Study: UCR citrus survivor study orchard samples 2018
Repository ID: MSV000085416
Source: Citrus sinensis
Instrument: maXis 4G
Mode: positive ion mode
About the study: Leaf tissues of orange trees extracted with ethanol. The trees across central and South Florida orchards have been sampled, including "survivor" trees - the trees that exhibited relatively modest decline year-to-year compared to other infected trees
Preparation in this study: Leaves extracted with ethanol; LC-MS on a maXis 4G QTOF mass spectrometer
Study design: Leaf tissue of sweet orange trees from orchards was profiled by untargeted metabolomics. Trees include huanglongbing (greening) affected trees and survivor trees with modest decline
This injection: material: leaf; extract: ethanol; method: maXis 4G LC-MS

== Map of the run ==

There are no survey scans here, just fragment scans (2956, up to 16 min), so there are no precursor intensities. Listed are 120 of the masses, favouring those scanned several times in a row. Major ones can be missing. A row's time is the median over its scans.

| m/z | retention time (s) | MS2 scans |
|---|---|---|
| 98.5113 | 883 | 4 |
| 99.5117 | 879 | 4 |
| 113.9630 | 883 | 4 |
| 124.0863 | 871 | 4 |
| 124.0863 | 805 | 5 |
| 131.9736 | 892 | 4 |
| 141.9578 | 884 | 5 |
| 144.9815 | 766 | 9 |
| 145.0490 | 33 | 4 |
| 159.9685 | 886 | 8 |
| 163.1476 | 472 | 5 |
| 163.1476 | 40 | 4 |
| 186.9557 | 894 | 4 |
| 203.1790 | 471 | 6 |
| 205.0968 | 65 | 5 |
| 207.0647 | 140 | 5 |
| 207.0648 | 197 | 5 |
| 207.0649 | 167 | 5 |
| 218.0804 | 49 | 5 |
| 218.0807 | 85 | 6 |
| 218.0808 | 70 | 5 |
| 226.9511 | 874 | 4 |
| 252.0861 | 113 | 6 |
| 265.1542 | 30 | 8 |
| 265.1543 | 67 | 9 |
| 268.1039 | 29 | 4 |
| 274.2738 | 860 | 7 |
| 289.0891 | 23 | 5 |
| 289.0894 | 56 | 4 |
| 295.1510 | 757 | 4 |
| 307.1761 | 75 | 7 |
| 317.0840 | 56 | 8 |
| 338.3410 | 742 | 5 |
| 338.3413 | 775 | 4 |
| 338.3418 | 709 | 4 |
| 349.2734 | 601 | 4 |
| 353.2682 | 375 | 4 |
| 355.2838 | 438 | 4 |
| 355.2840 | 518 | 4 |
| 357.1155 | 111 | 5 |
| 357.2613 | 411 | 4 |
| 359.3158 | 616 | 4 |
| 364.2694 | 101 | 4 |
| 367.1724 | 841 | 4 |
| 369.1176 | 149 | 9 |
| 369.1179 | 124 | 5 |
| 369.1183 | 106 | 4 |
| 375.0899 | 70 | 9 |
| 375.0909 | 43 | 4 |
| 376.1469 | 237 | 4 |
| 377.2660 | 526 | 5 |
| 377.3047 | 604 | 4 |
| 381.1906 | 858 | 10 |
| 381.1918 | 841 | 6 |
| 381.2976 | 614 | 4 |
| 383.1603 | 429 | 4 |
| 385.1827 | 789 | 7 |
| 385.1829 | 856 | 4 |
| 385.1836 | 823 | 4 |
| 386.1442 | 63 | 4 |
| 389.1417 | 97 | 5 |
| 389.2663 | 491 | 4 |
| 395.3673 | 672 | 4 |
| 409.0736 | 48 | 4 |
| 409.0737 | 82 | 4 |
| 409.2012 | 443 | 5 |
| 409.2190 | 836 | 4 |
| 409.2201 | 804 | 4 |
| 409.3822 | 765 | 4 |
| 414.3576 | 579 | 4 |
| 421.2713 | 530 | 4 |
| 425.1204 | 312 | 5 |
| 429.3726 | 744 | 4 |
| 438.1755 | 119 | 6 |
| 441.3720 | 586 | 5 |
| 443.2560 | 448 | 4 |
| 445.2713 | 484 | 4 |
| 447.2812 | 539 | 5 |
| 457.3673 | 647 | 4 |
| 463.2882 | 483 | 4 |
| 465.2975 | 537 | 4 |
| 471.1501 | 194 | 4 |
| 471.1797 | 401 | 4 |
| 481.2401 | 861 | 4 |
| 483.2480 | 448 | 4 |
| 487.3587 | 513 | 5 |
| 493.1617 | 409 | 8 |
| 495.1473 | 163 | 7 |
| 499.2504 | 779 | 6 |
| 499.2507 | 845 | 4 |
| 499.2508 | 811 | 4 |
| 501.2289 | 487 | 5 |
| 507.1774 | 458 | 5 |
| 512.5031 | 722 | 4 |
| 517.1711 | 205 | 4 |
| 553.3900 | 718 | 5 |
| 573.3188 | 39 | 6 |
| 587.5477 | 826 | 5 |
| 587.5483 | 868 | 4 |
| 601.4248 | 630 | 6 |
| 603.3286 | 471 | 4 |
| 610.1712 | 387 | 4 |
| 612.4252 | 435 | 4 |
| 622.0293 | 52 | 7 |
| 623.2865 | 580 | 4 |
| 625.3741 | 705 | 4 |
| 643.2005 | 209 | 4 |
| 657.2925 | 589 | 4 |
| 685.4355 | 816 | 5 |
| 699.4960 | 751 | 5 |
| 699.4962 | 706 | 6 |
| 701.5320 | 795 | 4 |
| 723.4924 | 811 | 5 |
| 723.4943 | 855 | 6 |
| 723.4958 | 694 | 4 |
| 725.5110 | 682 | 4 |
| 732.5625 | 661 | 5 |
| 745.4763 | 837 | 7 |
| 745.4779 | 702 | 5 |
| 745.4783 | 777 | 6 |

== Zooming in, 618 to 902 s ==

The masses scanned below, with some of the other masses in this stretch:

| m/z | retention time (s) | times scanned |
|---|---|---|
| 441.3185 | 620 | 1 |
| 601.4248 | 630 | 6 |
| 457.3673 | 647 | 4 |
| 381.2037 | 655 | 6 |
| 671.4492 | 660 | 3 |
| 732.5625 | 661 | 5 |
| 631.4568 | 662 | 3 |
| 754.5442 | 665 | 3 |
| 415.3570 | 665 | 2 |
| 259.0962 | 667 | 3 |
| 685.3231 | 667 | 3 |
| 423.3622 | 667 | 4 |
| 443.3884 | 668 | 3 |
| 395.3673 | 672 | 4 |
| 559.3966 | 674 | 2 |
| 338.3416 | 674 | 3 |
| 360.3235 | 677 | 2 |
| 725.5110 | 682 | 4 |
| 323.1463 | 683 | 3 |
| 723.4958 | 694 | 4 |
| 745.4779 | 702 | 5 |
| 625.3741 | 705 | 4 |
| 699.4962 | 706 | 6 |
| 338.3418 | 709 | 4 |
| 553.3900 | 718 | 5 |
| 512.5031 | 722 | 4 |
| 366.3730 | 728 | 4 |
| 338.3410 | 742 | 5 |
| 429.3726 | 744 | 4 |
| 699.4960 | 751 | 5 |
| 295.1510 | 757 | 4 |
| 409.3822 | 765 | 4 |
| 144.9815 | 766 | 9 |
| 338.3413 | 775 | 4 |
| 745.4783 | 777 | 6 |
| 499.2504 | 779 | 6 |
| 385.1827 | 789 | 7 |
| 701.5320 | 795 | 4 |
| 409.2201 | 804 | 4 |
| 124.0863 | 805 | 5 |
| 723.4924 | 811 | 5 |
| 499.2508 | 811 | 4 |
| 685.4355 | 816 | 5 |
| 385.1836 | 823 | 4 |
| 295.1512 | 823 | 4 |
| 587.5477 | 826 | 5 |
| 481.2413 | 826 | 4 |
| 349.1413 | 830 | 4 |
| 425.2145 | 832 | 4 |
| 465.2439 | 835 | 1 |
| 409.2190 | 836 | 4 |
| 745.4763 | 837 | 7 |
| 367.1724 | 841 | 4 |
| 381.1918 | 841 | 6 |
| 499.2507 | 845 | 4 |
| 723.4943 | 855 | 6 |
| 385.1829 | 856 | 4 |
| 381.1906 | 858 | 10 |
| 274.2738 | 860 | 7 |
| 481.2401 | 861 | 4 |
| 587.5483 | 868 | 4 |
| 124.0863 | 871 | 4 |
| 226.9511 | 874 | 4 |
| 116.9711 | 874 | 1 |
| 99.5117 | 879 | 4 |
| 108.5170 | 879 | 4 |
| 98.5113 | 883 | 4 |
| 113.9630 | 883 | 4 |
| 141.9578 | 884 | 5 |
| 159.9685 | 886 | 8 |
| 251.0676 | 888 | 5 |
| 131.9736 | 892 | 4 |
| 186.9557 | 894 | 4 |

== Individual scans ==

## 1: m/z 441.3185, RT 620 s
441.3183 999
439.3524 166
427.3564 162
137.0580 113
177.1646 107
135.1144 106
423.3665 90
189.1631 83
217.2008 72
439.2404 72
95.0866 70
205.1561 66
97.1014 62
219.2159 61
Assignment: By mass alone: 97.1014 C7H13+.

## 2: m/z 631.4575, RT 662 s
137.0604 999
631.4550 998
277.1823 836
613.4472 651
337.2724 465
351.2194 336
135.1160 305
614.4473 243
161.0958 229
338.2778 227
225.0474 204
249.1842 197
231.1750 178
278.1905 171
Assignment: Neutral losses: H2O to 613.4472. Assigned product ions: 613.4472 C38H61O6+, 337.2724 C21H37O3+, 249.1842 C16H25O2+, 161.0958 C11H13O+, 135.1160 C10H15+. Tentative composition C38H63O7+.

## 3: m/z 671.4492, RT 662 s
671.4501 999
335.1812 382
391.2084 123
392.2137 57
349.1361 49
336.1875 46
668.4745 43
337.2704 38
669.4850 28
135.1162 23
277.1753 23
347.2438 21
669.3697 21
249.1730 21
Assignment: Fragment formulas: 335.1812 C17H28NaO5+, 135.1162 C10H15+. Tentative composition C38H64NaO8+.
Possible structures for C38H64O8 [M+Na]+ (probability): 0.11 COC1C=C2C(CCC(OC3OC(CO)C(O)C(O)C3O)C2(C)C)C2(C)CCC3(C)C(C(C)CC=CC(C)(C)OC)CCC3(C)C12; 0.03 karaviloside I, COC(C=C(C)C)CC(C)C1CCC2(C)C3C(OC)C=C4C(CCC(OC5OC(CO)C(O)C(O)C5O)C4(C)C)C3(C)CCC12C; 0.86 none of these

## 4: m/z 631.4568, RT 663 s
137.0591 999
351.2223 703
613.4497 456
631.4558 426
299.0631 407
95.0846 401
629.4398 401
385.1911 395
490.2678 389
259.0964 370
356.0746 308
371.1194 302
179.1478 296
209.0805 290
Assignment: Tentative composition C38H63O7+. This scan alone may not settle the call. Some main peaks are unassigned, so the spectrum may be mixed.

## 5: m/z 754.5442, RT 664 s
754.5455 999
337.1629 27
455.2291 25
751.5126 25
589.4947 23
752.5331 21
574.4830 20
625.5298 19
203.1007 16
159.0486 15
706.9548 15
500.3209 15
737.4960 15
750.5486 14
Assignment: Neutral losses: C6H12O6 to 574.4830. Tentative composition C40H77NNaO10+. This scan alone may not settle the call.

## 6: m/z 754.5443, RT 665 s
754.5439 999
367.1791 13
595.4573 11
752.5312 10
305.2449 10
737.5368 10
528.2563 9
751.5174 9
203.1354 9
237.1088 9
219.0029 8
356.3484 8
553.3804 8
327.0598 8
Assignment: Tentative composition C40H77NNaO10+. This scan alone may not settle the call.

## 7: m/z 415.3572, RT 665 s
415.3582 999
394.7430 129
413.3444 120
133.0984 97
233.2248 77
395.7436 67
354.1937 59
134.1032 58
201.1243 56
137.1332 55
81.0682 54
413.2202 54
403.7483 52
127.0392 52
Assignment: Tentative composition C28H47O2+.

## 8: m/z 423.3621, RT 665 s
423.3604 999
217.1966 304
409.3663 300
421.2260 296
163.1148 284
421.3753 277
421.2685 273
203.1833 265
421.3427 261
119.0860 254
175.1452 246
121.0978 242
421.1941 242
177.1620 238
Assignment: The ion is C30H47O+. This scan alone may not settle the call. Some main peaks are unassigned, so the spectrum may be mixed.

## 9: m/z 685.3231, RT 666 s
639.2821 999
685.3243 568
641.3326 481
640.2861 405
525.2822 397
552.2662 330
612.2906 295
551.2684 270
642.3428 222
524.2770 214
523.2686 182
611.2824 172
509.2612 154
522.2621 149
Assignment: Neutral losses: CO2 to 641.3326, C2H6O to 639.2821, C6H10O5 to 523.2686. Tentative composition C37H49O12+. This ion alone may not settle the call.

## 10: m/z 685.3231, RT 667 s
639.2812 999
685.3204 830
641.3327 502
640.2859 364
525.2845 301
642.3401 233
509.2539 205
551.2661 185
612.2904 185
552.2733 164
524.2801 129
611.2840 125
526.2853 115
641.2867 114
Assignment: Neutral losses: CO2 to 641.3327, C2H6O to 639.2812. Tentative composition C37H49O12+. This ion alone may not settle the call.

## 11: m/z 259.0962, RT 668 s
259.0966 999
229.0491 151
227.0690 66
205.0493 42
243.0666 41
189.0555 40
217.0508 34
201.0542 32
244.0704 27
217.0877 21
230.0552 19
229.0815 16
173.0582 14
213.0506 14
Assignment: Neutral losses: CH4O to 227.0690. The ion is C15H15O4+. This scan alone may not settle the call.

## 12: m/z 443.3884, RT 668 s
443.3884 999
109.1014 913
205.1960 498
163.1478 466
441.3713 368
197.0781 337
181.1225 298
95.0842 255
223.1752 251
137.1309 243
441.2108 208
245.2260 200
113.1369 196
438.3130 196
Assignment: Fragments: 163.1478 C12H19+, 109.1014 C8H13+. The ion is C30H51O2+.

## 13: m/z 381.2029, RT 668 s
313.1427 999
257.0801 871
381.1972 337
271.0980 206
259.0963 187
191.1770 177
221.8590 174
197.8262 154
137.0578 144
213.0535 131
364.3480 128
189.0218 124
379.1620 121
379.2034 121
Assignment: Tentative composition C22H30NaO4+.

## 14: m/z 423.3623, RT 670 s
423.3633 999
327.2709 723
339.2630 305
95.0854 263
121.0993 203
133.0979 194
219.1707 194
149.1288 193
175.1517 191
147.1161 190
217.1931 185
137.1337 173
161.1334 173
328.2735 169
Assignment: Ion C30H47O+, likely [M+H]+ of C30H46O; structure open.

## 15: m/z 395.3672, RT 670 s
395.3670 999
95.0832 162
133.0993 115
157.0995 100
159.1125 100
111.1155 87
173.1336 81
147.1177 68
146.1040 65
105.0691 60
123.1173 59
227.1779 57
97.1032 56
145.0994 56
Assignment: Tentative composition C29H47+.

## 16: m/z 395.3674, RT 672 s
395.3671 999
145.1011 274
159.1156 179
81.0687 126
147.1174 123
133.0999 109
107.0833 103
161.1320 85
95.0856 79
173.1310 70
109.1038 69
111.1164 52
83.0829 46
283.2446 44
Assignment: Ion C29H47+, likely [M+H-2H2O]+ of C29H50O2; structure open. Likely class: Steroids and steroid derivatives.

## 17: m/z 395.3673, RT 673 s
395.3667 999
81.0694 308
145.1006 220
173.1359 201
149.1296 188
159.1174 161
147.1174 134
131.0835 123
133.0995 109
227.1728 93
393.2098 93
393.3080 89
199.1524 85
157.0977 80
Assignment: The ion is C29H47+. This scan alone may not settle the call.

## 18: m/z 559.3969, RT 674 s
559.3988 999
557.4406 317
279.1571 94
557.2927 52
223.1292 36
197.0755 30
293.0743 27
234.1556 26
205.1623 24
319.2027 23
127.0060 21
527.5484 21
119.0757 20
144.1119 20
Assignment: Tentative composition C34H55O6+. This scan alone may not settle the call.

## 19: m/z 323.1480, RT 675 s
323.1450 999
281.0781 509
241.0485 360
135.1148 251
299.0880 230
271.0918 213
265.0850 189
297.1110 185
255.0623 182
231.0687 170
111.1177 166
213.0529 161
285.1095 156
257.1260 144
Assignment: Unassigned.

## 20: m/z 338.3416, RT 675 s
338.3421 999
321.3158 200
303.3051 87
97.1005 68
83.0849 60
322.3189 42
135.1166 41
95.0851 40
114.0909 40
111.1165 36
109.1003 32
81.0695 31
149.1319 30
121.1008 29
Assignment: Fragments: 321.3158 C22H41O+, 303.3051 C22H39+. [M+H]+ of FA 22:1 amide, C22H43NO; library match, given at the level the spectrum supports.

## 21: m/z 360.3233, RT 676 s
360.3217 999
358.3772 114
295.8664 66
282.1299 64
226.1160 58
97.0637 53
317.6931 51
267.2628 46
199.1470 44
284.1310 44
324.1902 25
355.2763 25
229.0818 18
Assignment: Appears at about the same time as scan 20, and the two masses fit one molecule, C22H43NO, as [M+H]+ there and [M+Na]+ here. The ion is then C22H43NNaO+.

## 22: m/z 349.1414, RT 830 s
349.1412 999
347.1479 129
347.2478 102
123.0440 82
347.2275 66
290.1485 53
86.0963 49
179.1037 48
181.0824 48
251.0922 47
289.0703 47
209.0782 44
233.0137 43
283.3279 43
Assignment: By mass alone: 123.0440 C7H7O2+, 86.0963 C5H12N+. Possible markers: 86.0963 (leucine or isoleucine immonium).

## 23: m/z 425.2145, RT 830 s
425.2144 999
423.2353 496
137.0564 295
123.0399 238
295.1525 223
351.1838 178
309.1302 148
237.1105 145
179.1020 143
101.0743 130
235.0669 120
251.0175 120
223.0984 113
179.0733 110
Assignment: Tentative composition C20H34NaO8+. The call may need more than this one scan.

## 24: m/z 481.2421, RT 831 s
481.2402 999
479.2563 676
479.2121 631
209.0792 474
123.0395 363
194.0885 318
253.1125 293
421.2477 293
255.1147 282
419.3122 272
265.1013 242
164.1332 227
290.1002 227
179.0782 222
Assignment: Not annotated.

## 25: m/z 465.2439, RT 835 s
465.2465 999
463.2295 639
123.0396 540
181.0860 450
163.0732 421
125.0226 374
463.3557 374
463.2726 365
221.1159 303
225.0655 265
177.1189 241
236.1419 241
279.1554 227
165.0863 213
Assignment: No confident match or formula.

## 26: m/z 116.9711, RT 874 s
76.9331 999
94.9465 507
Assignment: Likely inorganic or metal-containing ion. This scan alone may not settle the call.

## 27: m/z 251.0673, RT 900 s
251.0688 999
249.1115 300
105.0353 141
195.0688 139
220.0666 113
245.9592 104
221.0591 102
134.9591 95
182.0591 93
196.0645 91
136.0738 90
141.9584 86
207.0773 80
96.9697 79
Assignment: Neutral losses: CO2 to 207.0773.

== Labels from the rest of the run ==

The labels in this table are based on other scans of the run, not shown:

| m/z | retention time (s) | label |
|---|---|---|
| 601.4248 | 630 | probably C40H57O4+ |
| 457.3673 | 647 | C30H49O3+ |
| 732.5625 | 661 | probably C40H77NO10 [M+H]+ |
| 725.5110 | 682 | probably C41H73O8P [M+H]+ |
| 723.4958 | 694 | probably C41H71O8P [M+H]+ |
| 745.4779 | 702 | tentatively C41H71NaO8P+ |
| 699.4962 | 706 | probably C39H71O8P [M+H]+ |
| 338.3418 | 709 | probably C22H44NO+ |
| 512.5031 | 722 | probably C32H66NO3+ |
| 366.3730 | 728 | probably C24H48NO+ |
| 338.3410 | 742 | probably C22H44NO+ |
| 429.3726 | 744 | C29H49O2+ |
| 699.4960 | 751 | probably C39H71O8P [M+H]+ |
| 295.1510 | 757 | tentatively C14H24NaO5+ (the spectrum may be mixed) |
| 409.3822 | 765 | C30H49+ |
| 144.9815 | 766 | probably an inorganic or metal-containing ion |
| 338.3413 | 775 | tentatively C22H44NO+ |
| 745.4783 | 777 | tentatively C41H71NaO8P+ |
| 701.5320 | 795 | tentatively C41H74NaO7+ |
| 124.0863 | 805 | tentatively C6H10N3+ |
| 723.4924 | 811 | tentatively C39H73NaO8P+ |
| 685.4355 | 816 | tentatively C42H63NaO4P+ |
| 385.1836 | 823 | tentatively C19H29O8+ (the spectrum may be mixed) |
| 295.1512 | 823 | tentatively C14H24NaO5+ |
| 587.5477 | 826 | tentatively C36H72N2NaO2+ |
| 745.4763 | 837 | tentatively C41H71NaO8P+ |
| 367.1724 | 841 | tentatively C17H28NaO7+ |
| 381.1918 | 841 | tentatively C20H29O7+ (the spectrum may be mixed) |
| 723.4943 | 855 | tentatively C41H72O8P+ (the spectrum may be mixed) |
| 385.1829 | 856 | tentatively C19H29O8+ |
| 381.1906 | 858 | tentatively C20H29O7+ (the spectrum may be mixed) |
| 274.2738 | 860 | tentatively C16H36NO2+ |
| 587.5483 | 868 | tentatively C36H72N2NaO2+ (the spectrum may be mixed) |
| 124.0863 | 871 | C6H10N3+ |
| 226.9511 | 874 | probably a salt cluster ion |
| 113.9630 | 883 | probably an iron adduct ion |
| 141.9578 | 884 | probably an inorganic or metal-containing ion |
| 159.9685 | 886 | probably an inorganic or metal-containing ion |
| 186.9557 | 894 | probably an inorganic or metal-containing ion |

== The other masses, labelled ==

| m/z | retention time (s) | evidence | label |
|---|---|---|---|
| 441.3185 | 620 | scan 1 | unassigned |
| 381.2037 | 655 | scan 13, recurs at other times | tentatively C22H30NaO4+ (perhaps background, or a peak's tail) |
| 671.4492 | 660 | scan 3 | tentatively C38H64NaO8+ |
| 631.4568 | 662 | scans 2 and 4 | tentatively C38H63O7+ |
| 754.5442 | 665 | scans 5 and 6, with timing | probably [M+Na]+ of the molecule that gives 732.5625 (C40H77NO10) |
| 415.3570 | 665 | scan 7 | tentatively C28H47O2+ |
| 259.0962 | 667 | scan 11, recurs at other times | probably C15H15O4+ (perhaps background, or a peak's tail) |
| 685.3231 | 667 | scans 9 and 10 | tentatively C37H49O12+ |
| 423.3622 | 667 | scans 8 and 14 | probably C30H46O [M+H]+ |
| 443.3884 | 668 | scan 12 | probably C30H51O2+ |
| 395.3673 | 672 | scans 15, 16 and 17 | probably C29H50O2 [M+H-2H2O]+ |
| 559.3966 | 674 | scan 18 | tentatively C34H55O6+ |
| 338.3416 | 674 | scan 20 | putatively FA 22:1 amide, C22H43NO [M+H]+, usually a lab contaminant |
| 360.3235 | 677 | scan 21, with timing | probably [M+Na]+ of the molecule that gives 338.3416 (putatively FA 22:1 amide), usually a lab contaminant |
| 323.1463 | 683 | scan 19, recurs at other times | unassigned (perhaps background, or a peak's tail) |
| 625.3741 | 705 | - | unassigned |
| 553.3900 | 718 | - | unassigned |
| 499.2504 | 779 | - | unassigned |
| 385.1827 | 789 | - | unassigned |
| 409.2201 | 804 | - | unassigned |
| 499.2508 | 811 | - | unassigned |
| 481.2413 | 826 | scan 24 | unassigned |
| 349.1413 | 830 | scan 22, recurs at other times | unassigned (perhaps background, or a peak's tail) |
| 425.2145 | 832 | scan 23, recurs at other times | tentatively C20H34NaO8+ (perhaps background, or a peak's tail) |
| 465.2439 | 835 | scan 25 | unassigned |
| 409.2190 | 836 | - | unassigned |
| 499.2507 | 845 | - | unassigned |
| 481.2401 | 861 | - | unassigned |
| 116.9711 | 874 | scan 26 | probably an inorganic or metal-containing ion |
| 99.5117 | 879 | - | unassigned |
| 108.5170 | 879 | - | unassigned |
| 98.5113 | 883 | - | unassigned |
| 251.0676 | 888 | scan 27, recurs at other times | unassigned (perhaps background, or a peak's tail) |
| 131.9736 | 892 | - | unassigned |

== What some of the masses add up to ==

- At 661 s, 2 masses probably come from one molecule, C40H77NO10: 732.5625 [M+H]+ and 754.5442 [M+Na]+.
- At 674 s, 2 masses probably come from one molecule, putatively FA 22:1 amide (C22H43NO), usually a lab contaminant: 338.3416 [M+H]+ and 360.3235 [M+Na]+.